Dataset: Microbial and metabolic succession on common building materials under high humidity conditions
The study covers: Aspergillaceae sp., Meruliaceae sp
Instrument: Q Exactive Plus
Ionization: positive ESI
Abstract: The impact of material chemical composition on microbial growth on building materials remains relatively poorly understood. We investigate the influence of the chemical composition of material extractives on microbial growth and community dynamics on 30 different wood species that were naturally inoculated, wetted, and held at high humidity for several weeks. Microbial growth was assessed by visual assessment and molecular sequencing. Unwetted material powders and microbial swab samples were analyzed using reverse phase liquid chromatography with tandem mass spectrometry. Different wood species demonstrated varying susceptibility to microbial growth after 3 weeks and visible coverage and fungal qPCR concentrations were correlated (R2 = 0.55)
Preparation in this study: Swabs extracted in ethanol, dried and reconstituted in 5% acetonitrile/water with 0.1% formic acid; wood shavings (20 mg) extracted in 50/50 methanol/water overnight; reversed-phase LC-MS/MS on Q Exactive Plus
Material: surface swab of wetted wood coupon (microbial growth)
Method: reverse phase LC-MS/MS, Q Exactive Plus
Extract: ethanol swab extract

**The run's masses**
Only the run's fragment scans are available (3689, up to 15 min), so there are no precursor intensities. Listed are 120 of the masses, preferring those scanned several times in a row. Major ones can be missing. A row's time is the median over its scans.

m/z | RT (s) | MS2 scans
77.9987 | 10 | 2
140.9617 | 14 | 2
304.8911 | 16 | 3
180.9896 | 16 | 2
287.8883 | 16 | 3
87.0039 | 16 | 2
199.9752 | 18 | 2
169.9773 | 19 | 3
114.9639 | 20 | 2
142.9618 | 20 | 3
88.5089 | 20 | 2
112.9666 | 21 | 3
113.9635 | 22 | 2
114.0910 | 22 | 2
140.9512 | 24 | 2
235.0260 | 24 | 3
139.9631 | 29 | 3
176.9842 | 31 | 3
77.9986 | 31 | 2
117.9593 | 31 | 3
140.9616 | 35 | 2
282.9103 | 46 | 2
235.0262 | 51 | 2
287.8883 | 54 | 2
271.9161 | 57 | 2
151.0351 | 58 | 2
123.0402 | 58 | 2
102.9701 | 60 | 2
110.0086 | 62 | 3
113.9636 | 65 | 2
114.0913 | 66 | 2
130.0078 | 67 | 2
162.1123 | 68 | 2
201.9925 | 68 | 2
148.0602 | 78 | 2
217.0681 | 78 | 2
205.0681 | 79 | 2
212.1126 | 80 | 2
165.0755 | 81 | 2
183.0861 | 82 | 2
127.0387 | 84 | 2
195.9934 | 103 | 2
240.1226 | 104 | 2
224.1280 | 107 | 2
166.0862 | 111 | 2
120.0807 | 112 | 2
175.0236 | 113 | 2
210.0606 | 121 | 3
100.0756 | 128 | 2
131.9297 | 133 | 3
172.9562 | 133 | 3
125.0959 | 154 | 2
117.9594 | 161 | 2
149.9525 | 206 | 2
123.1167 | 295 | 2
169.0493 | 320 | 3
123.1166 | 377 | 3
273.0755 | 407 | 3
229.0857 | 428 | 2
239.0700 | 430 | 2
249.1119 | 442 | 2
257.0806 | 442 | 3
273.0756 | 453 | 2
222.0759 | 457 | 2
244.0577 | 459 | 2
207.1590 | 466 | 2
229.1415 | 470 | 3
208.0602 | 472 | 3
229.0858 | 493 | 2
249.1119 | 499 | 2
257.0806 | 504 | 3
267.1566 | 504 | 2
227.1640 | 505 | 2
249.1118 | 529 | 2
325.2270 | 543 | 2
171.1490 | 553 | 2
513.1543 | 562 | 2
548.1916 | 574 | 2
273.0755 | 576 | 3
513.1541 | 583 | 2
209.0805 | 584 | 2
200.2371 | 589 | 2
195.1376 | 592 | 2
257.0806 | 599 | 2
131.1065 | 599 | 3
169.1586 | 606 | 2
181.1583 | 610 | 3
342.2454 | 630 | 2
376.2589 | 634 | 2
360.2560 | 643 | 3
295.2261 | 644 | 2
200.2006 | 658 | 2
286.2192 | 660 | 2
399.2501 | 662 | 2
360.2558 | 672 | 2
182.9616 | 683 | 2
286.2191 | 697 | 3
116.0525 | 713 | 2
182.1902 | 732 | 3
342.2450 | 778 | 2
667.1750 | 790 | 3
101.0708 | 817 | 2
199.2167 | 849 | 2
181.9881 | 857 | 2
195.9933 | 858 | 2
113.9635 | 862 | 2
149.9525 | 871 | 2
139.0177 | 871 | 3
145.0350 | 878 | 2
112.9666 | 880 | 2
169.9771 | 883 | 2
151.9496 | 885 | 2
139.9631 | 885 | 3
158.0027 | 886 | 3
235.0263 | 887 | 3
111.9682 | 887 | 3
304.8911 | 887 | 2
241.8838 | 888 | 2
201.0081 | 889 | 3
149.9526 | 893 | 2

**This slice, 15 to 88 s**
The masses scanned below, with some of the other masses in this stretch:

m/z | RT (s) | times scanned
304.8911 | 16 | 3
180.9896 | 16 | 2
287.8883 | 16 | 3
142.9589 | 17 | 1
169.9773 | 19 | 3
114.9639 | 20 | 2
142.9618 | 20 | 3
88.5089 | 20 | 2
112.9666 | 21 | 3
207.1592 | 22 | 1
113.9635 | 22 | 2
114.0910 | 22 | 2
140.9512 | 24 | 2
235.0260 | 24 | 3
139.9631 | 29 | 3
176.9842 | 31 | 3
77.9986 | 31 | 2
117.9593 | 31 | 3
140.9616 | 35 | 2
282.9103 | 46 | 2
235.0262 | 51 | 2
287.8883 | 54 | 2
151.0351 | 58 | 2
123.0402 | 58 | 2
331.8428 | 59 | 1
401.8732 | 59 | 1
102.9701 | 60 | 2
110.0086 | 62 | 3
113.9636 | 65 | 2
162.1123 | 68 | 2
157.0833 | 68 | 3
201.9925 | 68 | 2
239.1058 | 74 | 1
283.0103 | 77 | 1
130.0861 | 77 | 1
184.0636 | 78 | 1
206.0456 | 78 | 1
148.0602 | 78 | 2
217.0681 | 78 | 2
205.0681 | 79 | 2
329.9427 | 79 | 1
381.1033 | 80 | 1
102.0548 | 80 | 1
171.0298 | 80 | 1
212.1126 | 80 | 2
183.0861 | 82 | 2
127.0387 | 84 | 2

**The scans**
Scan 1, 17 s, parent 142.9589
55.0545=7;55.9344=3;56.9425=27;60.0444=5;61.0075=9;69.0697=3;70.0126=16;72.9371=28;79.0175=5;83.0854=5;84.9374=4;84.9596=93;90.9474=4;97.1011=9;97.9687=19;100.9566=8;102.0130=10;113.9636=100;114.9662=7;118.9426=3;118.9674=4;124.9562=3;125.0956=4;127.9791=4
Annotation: Formula: undetermined. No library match.

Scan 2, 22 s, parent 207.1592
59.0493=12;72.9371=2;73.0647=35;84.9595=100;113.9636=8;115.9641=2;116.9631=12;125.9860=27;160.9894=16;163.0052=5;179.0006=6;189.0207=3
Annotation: Ion C10H23O4+, likely [M+H]+ of C10H22O4; structure open. Some main peaks are unassigned, so the spectrum may be mixed.

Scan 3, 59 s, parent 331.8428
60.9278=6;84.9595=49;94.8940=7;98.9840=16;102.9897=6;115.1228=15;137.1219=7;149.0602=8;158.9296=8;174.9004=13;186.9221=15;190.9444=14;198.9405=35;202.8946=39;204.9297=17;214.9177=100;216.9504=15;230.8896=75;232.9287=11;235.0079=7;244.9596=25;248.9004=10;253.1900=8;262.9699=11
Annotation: Likely inorganic or metal-containing ion. (p = 0.80)

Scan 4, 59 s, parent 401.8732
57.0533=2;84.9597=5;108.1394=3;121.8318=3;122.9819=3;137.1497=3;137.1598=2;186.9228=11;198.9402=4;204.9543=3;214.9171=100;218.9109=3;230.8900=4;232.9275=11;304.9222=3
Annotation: Likely inorganic or metal-containing ion. (p = 0.80)

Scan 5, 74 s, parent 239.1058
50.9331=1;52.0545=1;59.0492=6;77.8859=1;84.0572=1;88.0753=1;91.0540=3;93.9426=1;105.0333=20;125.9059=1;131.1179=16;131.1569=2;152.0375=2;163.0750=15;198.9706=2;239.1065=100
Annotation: [M+H]+ of C8H18N2O4S; best candidate, uncertain: 4-(2-Hydroxyethyl)-1-piperazineethanesulfonic acid, O=S(=O)(O)CCN1CCN(CCO)CC1. This spectrum alone may not be enough to confirm it. (p = 0.55).
Chance of each structure for C8H18N2O4S [M+H]+: 4-(2-Hydroxyethyl)-1-piperazineethanesulfonic acid, O=S(=O)(O)CCN1CCN(CCO)CC1 0.55; none of these 0.45

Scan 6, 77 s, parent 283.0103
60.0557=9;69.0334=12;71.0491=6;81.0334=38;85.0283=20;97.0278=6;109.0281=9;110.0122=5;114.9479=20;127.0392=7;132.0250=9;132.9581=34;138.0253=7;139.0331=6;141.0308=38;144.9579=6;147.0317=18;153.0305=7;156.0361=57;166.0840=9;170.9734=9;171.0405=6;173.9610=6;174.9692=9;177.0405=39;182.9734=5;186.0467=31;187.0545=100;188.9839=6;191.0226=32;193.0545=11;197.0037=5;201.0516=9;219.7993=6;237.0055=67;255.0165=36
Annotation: Likely inorganic or metal-containing ion. A better scan would help confirm this. (p = 0.78)

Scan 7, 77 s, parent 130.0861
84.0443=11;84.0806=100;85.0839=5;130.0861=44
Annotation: Precursor loses CH2O2 to 84.0806, C2H6O to 84.0443. Fragments: 84.0806 C5H10N+, 84.0443 C4H6NO+. [M+H]+ of C6H11NO2; best candidate, uncertain: Pipecolic acid, O=C(O)C1CCCCN1. (p = 0.69). Likely class: Carboxylic acids and derivatives.
Chance of each structure for C6H11NO2 [M+H]+: Pipecolic acid, O=C(O)C1CCCCN1 0.69; none of these 0.31

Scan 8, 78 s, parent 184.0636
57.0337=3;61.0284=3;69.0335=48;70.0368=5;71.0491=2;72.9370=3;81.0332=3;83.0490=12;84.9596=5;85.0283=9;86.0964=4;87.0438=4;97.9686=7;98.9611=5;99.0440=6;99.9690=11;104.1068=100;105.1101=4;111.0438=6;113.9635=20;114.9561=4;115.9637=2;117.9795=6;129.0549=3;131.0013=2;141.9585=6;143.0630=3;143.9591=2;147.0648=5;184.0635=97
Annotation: Precursor loses SO3 to 104.1068. Assigned product ions: 104.1068 C5H14NO+, 83.0490 C5H7O+, 69.0335 C4H5O+. [M+H]+ of C5H13NO4S; best candidate, uncertain: choline sulfate, C[N+](C)(C)CCOS(=O)(=O)[O-]. (p = 0.68).
Chance of each structure for C5H13NO4S [M+H]+: choline sulfate, C[N+](C)(C)CCOS(=O)(=O)[O-] 0.68; none of these 0.32

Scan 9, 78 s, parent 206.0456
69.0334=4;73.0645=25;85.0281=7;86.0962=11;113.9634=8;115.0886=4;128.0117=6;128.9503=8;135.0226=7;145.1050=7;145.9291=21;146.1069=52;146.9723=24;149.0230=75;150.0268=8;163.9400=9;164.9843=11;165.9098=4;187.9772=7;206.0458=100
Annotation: Elutes with scan 8, and together they fit one molecule, C5H13NO4S, as [M+H]+ there and [M+Na]+ here. The ion is then C5H13NNaO4S+.

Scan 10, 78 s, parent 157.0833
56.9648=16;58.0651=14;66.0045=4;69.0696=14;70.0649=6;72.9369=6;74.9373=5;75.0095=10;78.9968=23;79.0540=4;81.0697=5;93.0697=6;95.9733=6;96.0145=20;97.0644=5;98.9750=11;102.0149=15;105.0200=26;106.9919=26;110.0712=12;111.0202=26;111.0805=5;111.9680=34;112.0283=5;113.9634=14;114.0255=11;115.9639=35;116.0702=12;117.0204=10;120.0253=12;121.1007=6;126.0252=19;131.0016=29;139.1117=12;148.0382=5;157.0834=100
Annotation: Small ions: 116.0702 C5H10NO2+, 110.0712 C5H8N3+. Formula: undetermined. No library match.

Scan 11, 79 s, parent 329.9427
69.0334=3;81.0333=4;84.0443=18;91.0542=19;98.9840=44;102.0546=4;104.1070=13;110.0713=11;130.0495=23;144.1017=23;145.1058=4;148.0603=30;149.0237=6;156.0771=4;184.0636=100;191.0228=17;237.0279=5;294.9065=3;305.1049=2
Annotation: Small ions: 110.0713 C5H8N3+, 104.1070 C5H14NO+, 91.0542 C7H7+, 84.0443 C4H6NO+. Formula: undetermined. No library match.

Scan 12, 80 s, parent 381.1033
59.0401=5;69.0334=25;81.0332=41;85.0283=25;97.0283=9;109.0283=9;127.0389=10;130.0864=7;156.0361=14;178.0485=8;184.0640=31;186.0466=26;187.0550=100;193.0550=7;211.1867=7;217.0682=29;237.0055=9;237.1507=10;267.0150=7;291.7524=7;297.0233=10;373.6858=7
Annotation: Small ions: 127.0389 C6H7O3+, 109.0283 C6H5O2+, 85.0283 C4H5O2+, 81.0332 C5H5O+, 69.0334 C4H5O+. Formula: undetermined. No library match.

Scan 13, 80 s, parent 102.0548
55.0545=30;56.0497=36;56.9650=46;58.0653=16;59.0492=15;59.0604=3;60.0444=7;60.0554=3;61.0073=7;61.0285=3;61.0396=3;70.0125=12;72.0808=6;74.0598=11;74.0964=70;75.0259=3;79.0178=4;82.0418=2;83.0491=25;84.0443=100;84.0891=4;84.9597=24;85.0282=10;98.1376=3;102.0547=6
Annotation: Precursor loses H2O to 84.0443, HNCO to 59.0492, CO2 to 58.0653, CH2O2 to 56.0497. The ion is C4H8NO2+. May be an in-source fragment.

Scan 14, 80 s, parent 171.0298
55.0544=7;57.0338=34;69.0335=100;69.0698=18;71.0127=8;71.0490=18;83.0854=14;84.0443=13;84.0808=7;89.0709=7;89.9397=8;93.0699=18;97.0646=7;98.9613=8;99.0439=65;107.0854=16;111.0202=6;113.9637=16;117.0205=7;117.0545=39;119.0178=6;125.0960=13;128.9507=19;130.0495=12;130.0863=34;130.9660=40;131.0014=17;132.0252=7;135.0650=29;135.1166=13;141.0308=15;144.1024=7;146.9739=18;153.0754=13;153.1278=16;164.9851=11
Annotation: Small ions: 99.0439 C5H7O2+, 71.0127 C3H3O2+, 69.0335 C4H5O+, 57.0338 C3H5O+. Formula: undetermined. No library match.

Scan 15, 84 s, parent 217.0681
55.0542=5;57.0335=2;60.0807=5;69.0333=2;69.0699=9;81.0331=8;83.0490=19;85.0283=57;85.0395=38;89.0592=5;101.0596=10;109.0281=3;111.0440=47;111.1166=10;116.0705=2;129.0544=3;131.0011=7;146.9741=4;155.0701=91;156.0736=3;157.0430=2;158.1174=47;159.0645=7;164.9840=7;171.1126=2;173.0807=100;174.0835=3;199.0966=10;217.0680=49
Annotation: The ion is C7H14NaO6+. Another ion of the same compound would help confirm this.

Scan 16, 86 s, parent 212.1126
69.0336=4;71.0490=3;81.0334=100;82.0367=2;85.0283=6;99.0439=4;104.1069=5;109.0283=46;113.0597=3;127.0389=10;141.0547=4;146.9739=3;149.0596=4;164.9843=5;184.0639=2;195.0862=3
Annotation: C7H14O6, [M+NH4]+: Quebrachitol or an isomer (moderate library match). COC1C(O)C(O)C(O)C(O)C1O. Compound class: Organic oxygen compounds > Organooxygen compounds.

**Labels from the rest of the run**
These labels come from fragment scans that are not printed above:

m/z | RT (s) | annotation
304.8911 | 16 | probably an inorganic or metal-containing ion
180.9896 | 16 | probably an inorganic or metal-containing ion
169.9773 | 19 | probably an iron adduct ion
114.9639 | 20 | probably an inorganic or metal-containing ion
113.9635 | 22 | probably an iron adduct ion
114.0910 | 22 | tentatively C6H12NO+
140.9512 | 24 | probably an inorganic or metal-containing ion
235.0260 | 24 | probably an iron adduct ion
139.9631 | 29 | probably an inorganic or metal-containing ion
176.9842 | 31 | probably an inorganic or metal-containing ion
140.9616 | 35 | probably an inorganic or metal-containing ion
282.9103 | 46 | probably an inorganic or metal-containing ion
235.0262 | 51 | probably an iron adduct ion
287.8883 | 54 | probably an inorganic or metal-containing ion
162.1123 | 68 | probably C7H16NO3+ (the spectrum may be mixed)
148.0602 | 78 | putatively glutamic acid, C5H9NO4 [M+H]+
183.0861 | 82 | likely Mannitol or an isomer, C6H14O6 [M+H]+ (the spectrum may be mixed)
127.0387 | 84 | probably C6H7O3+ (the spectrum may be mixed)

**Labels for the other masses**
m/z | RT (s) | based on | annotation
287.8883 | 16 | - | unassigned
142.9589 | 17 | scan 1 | unassigned
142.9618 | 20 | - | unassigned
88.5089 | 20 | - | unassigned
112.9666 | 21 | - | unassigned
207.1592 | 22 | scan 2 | probably C10H22O4 [M+H]+ (the spectrum may be mixed)
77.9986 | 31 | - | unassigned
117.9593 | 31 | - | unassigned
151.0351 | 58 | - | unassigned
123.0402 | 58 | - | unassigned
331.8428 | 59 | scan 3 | probably an inorganic or metal-containing ion
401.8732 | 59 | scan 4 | probably an inorganic or metal-containing ion
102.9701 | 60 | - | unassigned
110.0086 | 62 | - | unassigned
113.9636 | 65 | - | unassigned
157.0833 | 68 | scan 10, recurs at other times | unassigned (perhaps background, or a peak's tail)
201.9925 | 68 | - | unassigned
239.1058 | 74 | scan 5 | tentatively 4-(2-Hydroxyethyl)-1-piperazineethanesulfonic acid, C8H18N2O4S [M+H]+, usually a lab contaminant
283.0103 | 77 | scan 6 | probably an inorganic or metal-containing ion
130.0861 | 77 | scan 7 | tentatively Pipecolic acid, C6H11NO2 [M+H]+
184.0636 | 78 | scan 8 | tentatively choline sulfate, C5H13NO4S [M+H]+
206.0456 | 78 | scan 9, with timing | probably [M+Na]+ of the molecule that gives 184.0636 (tentatively choline sulfate)
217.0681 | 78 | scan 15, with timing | probably [M+Na]+ of the molecule that gives 212.1126 (tentatively Quebrachitol or an isomer)
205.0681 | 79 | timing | probably [M+Na]+ of the molecule that gives 183.0861 (likely Mannitol or an isomer)
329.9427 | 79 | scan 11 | unassigned
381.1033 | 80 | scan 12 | unassigned
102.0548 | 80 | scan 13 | probably C4H8NO2+
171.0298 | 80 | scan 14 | unassigned
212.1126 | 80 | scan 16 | tentatively Quebrachitol or an isomer, C7H14O6 [M+NH4]+

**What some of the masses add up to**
- At 78 s, 2 masses probably come from one molecule, tentatively choline sulfate (C5H13NO4S): 184.0636 [M+H]+ and 206.0456 [M+Na]+.
- At 80 s, 2 masses probably come from one molecule, tentatively Quebrachitol or an isomer (C7H14O6): 212.1126 [M+NH4]+ and 217.0681 [M+Na]+.
- At 82 s, 2 masses probably come from one molecule, likely Mannitol or an isomer (C6H14O6): 183.0861 [M+H]+ and 205.0681 [M+Na]+.